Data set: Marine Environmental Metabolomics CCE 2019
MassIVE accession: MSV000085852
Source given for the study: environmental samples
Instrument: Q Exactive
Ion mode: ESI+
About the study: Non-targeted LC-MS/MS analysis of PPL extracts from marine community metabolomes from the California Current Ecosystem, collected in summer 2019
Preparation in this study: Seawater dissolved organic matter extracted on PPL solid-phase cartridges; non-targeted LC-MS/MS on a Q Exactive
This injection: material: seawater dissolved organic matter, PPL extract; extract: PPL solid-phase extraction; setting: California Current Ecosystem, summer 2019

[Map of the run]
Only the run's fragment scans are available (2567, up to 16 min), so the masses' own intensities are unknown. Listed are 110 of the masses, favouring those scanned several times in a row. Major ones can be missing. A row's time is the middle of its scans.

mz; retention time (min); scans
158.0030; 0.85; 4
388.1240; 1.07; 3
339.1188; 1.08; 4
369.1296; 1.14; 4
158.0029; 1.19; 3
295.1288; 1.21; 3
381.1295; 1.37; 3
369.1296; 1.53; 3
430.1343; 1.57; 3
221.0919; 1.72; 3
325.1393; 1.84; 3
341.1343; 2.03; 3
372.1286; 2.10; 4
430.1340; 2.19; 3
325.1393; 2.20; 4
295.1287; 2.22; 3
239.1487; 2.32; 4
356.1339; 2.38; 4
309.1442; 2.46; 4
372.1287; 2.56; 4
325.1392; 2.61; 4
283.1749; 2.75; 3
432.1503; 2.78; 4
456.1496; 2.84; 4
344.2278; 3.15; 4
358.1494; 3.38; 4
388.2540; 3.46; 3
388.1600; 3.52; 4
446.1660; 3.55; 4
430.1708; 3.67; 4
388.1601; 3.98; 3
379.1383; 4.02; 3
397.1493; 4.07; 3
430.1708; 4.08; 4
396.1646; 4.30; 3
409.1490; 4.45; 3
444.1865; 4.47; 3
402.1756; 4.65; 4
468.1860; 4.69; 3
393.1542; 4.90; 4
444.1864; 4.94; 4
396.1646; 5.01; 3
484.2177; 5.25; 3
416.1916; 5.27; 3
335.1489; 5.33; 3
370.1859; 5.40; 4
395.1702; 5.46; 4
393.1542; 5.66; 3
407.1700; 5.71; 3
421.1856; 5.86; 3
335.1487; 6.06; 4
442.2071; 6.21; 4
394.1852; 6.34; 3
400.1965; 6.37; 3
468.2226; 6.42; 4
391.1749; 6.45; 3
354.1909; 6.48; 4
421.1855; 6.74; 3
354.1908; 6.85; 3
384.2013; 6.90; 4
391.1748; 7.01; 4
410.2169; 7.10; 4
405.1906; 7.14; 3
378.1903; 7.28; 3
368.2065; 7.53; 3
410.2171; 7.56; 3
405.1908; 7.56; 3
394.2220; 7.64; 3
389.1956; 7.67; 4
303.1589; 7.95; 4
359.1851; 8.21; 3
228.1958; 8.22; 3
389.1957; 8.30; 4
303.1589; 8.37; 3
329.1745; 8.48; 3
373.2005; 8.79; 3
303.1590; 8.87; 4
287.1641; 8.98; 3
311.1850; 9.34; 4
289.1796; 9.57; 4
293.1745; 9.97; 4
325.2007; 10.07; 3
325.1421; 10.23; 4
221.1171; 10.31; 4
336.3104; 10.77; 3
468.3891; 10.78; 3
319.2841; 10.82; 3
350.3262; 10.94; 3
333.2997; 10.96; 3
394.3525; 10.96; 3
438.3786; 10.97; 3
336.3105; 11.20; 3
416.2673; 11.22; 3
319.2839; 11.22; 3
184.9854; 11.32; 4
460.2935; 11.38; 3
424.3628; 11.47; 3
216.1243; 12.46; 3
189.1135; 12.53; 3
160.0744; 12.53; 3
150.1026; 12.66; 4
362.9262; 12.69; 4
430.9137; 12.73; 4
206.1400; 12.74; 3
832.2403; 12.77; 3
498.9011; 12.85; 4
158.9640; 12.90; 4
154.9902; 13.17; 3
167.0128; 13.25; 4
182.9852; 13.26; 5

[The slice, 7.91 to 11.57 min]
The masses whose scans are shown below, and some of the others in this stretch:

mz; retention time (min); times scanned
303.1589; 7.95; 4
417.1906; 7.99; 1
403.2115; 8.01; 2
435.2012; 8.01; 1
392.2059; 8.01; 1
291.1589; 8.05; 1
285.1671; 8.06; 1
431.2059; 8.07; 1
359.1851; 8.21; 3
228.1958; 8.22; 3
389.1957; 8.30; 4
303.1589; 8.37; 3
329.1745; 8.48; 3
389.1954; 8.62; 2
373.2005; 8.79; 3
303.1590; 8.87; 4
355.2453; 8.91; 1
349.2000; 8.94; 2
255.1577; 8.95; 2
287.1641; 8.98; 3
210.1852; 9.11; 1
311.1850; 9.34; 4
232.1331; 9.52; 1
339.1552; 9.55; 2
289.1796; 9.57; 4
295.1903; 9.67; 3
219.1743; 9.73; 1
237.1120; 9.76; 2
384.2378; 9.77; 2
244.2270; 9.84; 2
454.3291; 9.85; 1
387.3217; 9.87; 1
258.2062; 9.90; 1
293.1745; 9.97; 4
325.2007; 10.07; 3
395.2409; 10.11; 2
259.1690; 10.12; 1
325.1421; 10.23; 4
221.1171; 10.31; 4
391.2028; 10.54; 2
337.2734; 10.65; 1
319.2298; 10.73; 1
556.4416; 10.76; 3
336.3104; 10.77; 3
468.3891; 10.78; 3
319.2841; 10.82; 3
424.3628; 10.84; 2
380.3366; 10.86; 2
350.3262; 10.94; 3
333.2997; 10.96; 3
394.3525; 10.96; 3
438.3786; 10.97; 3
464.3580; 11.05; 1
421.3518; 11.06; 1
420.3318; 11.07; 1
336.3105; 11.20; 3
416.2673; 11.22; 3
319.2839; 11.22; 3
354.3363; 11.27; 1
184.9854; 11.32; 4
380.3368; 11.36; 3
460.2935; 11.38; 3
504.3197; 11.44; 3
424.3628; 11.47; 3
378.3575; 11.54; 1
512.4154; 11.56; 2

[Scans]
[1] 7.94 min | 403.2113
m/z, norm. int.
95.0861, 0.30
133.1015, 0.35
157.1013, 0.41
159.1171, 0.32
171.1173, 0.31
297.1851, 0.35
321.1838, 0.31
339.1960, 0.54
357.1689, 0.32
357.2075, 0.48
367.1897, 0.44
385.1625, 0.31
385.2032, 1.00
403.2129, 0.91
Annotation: The ion is C23H31O6+.
Peak assignments: m/z 95.0861 C7H11+; m/z 133.1015 C10H13+; m/z 159.1171 C12H15+; m/z 171.1173 C13H15+; m/z 297.1851 C20H25O2+; m/z 339.1960 C22H27O3+ (loss of CH2O2 + H2O); m/z 357.2075 C22H29O4+ (loss of CH2O2); m/z 403.2129 precursor

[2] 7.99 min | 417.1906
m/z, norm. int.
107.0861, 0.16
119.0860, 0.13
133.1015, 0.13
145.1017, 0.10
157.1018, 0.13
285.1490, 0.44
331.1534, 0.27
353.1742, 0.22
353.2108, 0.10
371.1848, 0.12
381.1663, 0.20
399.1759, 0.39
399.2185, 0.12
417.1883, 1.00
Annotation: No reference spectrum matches. No confident formula. Mass differences fit C5H8O4 to 285.1490. Fragments with one fitting formula: 145.1017 C11H13+, 133.1015 C10H13+, 119.0860 C9H11+, 107.0861 C8H11+.

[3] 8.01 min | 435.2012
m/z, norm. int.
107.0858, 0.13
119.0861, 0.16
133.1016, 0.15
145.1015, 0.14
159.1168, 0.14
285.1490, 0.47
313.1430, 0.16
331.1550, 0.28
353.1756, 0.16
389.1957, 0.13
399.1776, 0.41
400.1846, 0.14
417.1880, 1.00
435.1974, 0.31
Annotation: Likely formula C23H30O8 ([M+H]+, ion C23H31O8+).
Peak assignments: m/z 107.0858 C8H11+; m/z 119.0861 C9H11+; m/z 133.1016 C10H13+; m/z 145.1015 C11H13+; m/z 159.1168 C12H15+; m/z 285.1490 C18H21O3+; m/z 331.1550 C19H23O5+; m/z 353.1756 C22H25O4+; m/z 435.1974 precursor

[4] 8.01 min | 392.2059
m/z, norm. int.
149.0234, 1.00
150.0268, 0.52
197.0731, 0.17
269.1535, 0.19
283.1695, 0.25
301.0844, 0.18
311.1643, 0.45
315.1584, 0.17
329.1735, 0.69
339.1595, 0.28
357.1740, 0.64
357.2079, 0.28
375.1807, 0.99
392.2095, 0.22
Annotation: Likely formula C21H26O6 ([M+NH4]+, ion C21H30NO6+).
Peak assignments: m/z 149.0234 C8H5O3+; m/z 269.1535 C18H21O2+; m/z 283.1695 C19H23O2+; m/z 311.1643 C20H23O3+; m/z 339.1595 C21H23O4+ (loss of 2 H2O + NH3); m/z 375.1807 C21H27O6+ (loss of NH3); m/z 392.2095 precursor

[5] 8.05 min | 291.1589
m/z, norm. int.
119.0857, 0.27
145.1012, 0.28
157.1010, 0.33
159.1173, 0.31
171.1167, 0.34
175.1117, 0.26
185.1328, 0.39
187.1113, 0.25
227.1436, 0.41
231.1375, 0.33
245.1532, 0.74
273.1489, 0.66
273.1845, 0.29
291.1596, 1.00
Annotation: The ion is C17H23O4+.
Peak assignments: m/z 119.0857 C9H11+; m/z 145.1012 C11H13+; m/z 159.1173 C12H15+; m/z 171.1167 C13H15+; m/z 175.1117 C12H15O+; m/z 185.1328 C14H17+; m/z 187.1113 C13H15O+; m/z 227.1436 C16H19O+ (loss of CH2O2 + H2O); m/z 273.1489 C17H21O3+ (loss of H2O); m/z 291.1596 precursor

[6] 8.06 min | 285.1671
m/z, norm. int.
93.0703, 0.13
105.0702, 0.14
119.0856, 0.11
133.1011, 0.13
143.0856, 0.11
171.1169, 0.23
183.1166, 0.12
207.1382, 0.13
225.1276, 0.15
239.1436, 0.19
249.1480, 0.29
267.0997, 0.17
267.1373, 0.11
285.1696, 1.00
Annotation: The ion is C13H26NaO5+. This ion alone may not settle the call.

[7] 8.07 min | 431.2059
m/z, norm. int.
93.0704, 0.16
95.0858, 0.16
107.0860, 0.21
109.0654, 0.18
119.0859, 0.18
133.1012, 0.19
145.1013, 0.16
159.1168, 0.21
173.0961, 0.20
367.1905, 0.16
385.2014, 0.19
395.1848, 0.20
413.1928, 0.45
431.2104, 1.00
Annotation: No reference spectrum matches. No confident formula. Mass differences fit CH2O2 to 385.2014, CH2O2 + H2O to 367.1905. Fragments with one fitting formula: 173.0961 C12H13O+, 159.1168 C12H15+, 145.1013 C11H13+, 133.1012 C10H13+, 119.0859 C9H11+, 109.0654 C7H9O+, 107.0860 C8H11+, 95.0858 C7H11+, 93.0704 C7H9+.

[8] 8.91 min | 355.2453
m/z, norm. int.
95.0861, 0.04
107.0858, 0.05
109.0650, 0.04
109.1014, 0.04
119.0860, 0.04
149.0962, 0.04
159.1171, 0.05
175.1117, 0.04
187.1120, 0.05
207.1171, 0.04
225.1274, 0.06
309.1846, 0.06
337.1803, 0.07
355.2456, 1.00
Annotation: The ion is C18H36NaO5+. This ion alone may not settle the call.

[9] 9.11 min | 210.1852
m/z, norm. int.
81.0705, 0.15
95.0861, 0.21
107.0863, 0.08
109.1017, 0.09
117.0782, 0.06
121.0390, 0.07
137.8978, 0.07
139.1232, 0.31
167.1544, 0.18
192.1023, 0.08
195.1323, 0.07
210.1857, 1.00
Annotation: The ion is C13H24NO+. This scan alone may not settle the call.

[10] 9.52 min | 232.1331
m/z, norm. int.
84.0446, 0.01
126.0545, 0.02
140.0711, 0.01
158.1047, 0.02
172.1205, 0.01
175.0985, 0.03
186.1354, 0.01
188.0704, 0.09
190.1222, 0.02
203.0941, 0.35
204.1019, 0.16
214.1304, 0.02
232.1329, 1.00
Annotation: [M+H]+ of C14H17NO2, probably 7-Diethylamino-4-methylcoumarin, CCN(CC)c1ccc2c(C)cc(=O)oc2c1.
Ranked candidates for C14H17NO2 [M+H]+: 7-Diethylamino-4-methylcoumarin, CCN(CC)c1ccc2c(C)cc(=O)oc2c1: 85%; something else: 15%
Peak assignments: m/z 126.0545 C6H8NO2+; m/z 188.0704 C11H10NO2+ (loss of C3H8); m/z 190.1222 C12H16NO+ (loss of C2H2O); m/z 203.0941 C12H13NO2+•; m/z 204.1019 C12H14NO2+ (loss of C2H4); m/z 232.1329 precursor

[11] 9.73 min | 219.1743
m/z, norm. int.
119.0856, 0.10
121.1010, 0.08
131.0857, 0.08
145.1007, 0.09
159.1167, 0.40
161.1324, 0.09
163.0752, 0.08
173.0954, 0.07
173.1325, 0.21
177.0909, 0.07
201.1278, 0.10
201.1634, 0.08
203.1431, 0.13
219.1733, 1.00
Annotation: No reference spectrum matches. No confident formula. Mass differences fit H2O to 201.1634, C2H6O to 173.1325. Fragments with one fitting formula: 173.1325 C13H17+, 161.1324 C12H17+, 131.0857 C10H11+, 119.0856 C9H11+.

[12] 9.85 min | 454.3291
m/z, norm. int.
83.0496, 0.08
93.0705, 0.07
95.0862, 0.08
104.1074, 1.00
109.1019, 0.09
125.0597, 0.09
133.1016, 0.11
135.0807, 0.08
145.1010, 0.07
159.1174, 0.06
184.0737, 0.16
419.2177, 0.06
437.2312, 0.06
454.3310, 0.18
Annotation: Likely formula C22H48NO6P ([M+H]+, ion C22H49NO6P+).
Peak assignments: m/z 83.0496 C5H7O+; m/z 93.0705 C7H9+; m/z 95.0862 C7H11+; m/z 104.1074 C5H14NO+; m/z 109.1019 C8H13+; m/z 125.0597 C7H9O2+; m/z 133.1016 C10H13+; m/z 135.0807 C9H11O+; m/z 145.1010 C11H13+; m/z 159.1174 C12H15+; m/z 184.0737 C5H15NO4P+; m/z 454.3310 precursor

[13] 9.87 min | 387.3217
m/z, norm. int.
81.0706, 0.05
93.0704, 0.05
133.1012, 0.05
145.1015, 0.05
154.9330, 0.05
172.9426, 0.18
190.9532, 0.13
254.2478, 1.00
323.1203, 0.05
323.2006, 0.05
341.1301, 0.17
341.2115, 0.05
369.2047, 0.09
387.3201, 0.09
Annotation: The ion is C21H43N2O4+.
Ranked candidates for C21H42N2O4 [M+H]+: CCCCCCCCCCCCCC(=O)NCCN(CCO)CCC(=O)O: 8%; CCCCCCCCCCCCCC(=O)NCCN(CCO)C(C)C(=O)O: 3%; something else: 89%
Peak assignments: m/z 81.0706 C6H9+; m/z 93.0704 C7H9+; m/z 133.1012 C10H13+; m/z 145.1015 C11H13+; m/z 254.2478 C16H32NO+; m/z 387.3201 precursor

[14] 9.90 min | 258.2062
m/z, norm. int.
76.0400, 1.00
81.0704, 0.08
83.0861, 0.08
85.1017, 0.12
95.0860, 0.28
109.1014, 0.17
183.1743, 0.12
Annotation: Tentative: N-Lauroylglycine (C14H27NO3, [M+H]+), CCCCCCCCCCCC(=O)NCC(=O)O, or a close isomer. Chain isomers are possible.
Peak assignments: m/z 76.0400 C2H6NO2+; m/z 81.0704 C6H9+; m/z 83.0861 C6H11+; m/z 85.1017 C6H13+; m/z 95.0860 C7H11+; m/z 109.1014 C8H13+; m/z 183.1743 C12H23O+ (loss of C2H5NO2)

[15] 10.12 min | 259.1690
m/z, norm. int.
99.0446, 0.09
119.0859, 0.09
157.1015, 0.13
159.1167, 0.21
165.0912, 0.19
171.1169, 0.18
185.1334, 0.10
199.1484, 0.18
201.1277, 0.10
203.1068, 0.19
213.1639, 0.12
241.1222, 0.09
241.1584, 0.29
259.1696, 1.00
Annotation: The ion is C17H23O2+.
Peak assignments: m/z 99.0446 C5H7O2+; m/z 119.0859 C9H11+; m/z 159.1167 C12H15+; m/z 165.0912 C10H13O2+ (loss of C7H10); m/z 171.1169 C13H15+ (loss of C4H8O2); m/z 185.1334 C14H17+ (loss of C3H6O2); m/z 199.1484 C15H19+ (loss of C2H4O2); m/z 201.1277 C14H17O+ (loss of C3H6O); m/z 203.1068 C13H15O2+ (loss of C4H8); m/z 213.1639 C16H21+ (loss of CH2O2); m/z 241.1584 C17H21O+ (loss of H2O); m/z 259.1696 precursor

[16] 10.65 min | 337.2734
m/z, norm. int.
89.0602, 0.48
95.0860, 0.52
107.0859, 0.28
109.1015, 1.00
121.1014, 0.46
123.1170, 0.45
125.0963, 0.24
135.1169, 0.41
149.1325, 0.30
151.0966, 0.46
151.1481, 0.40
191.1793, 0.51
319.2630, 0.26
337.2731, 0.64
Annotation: The ion is C21H37O3+.
Peak assignments: m/z 95.0860 C7H11+; m/z 107.0859 C8H11+; m/z 109.1015 C8H13+; m/z 121.1014 C9H13+; m/z 123.1170 C9H15+; m/z 125.0963 C8H13O+; m/z 135.1169 C10H15+; m/z 149.1325 C11H17+; m/z 151.1481 C11H19+; m/z 191.1793 C14H23+; m/z 319.2630 C21H35O2+ (loss of H2O); m/z 337.2731 precursor

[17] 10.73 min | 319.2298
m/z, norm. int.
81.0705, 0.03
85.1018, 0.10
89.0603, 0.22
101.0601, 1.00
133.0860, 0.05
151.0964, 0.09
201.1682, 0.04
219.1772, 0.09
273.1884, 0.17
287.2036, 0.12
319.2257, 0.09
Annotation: Likely formula C17H34O3S ([M+H]+, ion C17H35O3S+).
Ranked candidates for C17H34O3S [M+H]+: methyl 3-dodecylsulfinylbutanoate, CCCCCCCCCCCCS(=O)C(C)CC(=O)OC: 18%; methyl 3-dodecylsulfinyl-2-methylpropanoate, CCCCCCCCCCCCS(=O)CC(C)C(=O)OC: 13%; something else: 69%
Peak assignments: m/z 85.1018 C6H13+; m/z 101.0601 C5H9O2+; m/z 201.1682 C12H25S+; m/z 273.1884 C15H29O2S+ (loss of C2H6O)

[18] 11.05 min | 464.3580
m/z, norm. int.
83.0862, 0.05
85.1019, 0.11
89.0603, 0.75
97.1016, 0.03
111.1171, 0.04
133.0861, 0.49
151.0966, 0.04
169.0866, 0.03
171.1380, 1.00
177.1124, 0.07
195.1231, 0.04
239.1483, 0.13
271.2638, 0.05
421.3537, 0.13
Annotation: Tentative composition C24H50NO7+.
Ranked candidates for C24H46O7 [M+NH4]+: Tetraethylene glycol di(2-ethylhexanoate), CCCCC(CC)C(=O)OCCOCCOCCOCCOC(=O)C(CC)CCCC: 9%; 2-[2-[2-(2-octanoyloxyethoxy)ethoxy]ethoxy]ethyl octanoate, CCCCCCCC(=O)OCCOCCOCCOCCOC(=O)CCCCCCC: 7%; something else: 84%
Peak assignments: m/z 83.0862 C6H11+; m/z 85.1019 C6H13+; m/z 151.0966 C6H15O4+; m/z 171.1380 C10H19O2+; m/z 271.2638 C17H35O2+; m/z 421.3537 C23H49O6+ (loss of HNCO)

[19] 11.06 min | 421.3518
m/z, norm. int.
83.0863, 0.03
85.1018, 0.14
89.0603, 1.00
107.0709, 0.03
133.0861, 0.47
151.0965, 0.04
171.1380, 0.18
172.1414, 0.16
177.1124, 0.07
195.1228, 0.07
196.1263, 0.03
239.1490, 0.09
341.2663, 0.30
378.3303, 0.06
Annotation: The ion is C23H49O6+.
Peak assignments: m/z 85.1018 C6H13+; m/z 151.0965 C6H15O4+; m/z 171.1380 C10H19O2+; m/z 195.1228 C8H19O5+; m/z 239.1490 C10H23O6+

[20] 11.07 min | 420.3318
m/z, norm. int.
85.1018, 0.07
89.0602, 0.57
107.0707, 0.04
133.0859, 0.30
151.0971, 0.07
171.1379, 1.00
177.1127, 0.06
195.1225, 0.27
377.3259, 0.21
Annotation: The ion is C22H46NO6+.
Ranked candidates for C22H42O6 [M+NH4]+: Span 40, CCCCCCCCCCCCCCCC(=O)OCC(O)C1OCC(O)C1O: 6%; Triethylene glycol bis(2-ethylhexanoate), CCCCC(CC)C(=O)OCCOCCOCCOC(=O)C(CC)CCCC: 4%; something else: 90%
Peak assignments: m/z 85.1018 C6H13+; m/z 107.0707 C4H11O3+; m/z 151.0971 C6H15O4+; m/z 171.1379 C10H19O2+; m/z 195.1225 C8H19O5+

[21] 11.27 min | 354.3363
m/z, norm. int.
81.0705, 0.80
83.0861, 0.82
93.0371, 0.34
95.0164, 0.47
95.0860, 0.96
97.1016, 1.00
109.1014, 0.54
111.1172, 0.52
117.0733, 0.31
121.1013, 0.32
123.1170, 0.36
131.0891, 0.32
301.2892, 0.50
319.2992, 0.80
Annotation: The ion is C22H44NO2+.
Peak assignments: m/z 81.0705 C6H9+; m/z 83.0861 C6H11+; m/z 95.0860 C7H11+; m/z 97.1016 C7H13+; m/z 109.1014 C8H13+; m/z 111.1172 C8H15+; m/z 121.1013 C9H13+; m/z 123.1170 C9H15+; m/z 301.2892 C22H37+ (loss of 2 H2O + NH3)

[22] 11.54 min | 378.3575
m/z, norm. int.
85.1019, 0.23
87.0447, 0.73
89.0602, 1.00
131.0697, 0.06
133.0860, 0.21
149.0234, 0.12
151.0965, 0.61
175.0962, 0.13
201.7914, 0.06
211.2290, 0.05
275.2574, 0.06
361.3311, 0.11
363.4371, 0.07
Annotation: Likely formula C21H44O4 ([M+NH4]+, ion C21H48NO4+).
Ranked candidates for C21H44O4 [M+NH4]+: 2-[2-(2-pentadecoxyethoxy)ethoxy]ethanol, CCCCCCCCCCCCCCCOCCOCCOCCO: 45%; something else: 55%
Peak assignments: m/z 85.1019 C6H13+; m/z 87.0447 C4H7O2+; m/z 131.0697 C6H11O3+; m/z 151.0965 C6H15O4+

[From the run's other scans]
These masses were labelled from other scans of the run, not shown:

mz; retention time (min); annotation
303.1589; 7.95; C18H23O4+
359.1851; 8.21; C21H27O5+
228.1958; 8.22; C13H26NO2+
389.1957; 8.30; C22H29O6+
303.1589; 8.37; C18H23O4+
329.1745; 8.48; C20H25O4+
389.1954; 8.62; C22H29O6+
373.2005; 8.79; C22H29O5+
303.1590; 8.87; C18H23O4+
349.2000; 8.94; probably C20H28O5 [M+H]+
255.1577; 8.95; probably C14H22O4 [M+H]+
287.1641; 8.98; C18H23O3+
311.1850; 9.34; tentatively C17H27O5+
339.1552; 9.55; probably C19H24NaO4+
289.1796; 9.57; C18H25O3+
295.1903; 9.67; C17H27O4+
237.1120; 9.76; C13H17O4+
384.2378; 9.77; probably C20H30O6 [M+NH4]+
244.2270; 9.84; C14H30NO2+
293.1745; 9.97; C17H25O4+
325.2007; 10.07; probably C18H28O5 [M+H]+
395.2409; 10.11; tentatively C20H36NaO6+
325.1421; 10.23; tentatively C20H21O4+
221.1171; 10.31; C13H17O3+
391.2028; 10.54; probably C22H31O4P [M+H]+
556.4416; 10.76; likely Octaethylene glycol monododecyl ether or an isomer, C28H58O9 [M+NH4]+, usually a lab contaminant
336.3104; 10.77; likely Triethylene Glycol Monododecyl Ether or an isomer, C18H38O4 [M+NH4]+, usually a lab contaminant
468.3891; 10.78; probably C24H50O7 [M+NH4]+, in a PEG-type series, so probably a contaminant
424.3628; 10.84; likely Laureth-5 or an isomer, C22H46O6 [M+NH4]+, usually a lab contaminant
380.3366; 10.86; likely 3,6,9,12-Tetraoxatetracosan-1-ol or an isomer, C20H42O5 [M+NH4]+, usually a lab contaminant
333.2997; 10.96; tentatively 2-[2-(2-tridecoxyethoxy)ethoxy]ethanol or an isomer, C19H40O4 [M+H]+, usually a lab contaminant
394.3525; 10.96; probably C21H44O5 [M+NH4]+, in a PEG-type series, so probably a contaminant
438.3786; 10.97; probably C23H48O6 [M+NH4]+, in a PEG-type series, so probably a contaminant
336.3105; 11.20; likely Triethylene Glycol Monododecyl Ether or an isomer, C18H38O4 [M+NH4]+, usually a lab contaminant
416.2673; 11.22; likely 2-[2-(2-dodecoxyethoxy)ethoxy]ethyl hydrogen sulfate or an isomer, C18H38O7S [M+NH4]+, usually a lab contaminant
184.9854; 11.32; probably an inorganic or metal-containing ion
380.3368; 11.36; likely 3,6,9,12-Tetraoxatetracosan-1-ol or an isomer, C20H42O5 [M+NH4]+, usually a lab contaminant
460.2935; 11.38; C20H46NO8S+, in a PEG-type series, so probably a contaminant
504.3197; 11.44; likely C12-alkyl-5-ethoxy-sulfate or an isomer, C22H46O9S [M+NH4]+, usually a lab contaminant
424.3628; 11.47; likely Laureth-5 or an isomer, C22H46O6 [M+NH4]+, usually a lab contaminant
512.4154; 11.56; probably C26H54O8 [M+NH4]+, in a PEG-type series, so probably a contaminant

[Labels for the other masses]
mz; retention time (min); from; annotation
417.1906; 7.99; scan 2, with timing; probably [M+H-H2O]+ of the molecule that gives 435.2012 (C23H30O8)
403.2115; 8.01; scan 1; C23H31O6+
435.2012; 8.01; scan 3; probably C23H30O8 [M+H]+
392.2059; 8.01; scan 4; probably C21H26O6 [M+NH4]+
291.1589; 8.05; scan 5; C17H23O4+
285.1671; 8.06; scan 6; probably C13H26NaO5+
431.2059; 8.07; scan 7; not assigned
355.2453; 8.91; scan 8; probably C18H36NaO5+
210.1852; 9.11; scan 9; probably C13H24NO+
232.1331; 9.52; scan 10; likely 7-Diethylamino-4-methylcoumarin, C14H17NO2 [M+H]+, usually a lab contaminant
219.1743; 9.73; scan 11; not assigned
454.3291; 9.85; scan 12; probably C22H48NO6P [M+H]+
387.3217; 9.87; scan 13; C21H43N2O4+
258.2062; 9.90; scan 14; tentatively N-Lauroylglycine or an isomer, C14H27NO3 [M+H]+
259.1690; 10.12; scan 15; C17H23O2+
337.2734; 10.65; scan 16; C21H37O3+
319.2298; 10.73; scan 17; probably C17H34O3S [M+H]+
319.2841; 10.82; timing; probably [M+H]+ of the molecule that gives 336.3104 (likely Triethylene Glycol Monododecyl Ether or an isomer), usually a lab contaminant
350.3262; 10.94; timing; probably [M+NH4]+ of the molecule that gives 333.2997 (tentatively 2-[2-(2-tridecoxyethoxy)ethoxy]ethanol or an isomer), usually a lab contaminant
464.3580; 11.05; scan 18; tentatively C24H50NO7+
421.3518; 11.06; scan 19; C23H49O6+
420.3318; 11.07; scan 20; C22H46NO6+
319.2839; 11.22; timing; probably [M+H]+ of the molecule that gives 336.3105 (likely Triethylene Glycol Monododecyl Ether or an isomer), usually a lab contaminant
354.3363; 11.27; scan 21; C22H44NO2+
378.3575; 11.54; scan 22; probably C21H44O4 [M+NH4]+

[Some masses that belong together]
- At 8.01 min, 2 masses probably come from one molecule, C23H30O8: 435.2012 [M+H]+ and 417.1906 [M+H-H2O]+.
- At 10.77 min, 2 masses probably come from one molecule, likely Triethylene Glycol Monododecyl Ether or an isomer (C18H38O4), usually a lab contaminant: 336.3104 [M+NH4]+ and 319.2841 [M+H]+.
- At 10.96 min, 2 masses probably come from one molecule, tentatively 2-[2-(2-tridecoxyethoxy)ethoxy]ethanol or an isomer (C19H40O4), usually a lab contaminant: 333.2997 [M+H]+ and 350.3262 [M+NH4]+.
- At 11.20 min, 2 masses probably come from one molecule, likely Triethylene Glycol Monododecyl Ether or an isomer (C18H38O4), usually a lab contaminant: 336.3105 [M+NH4]+ and 319.2839 [M+H]+.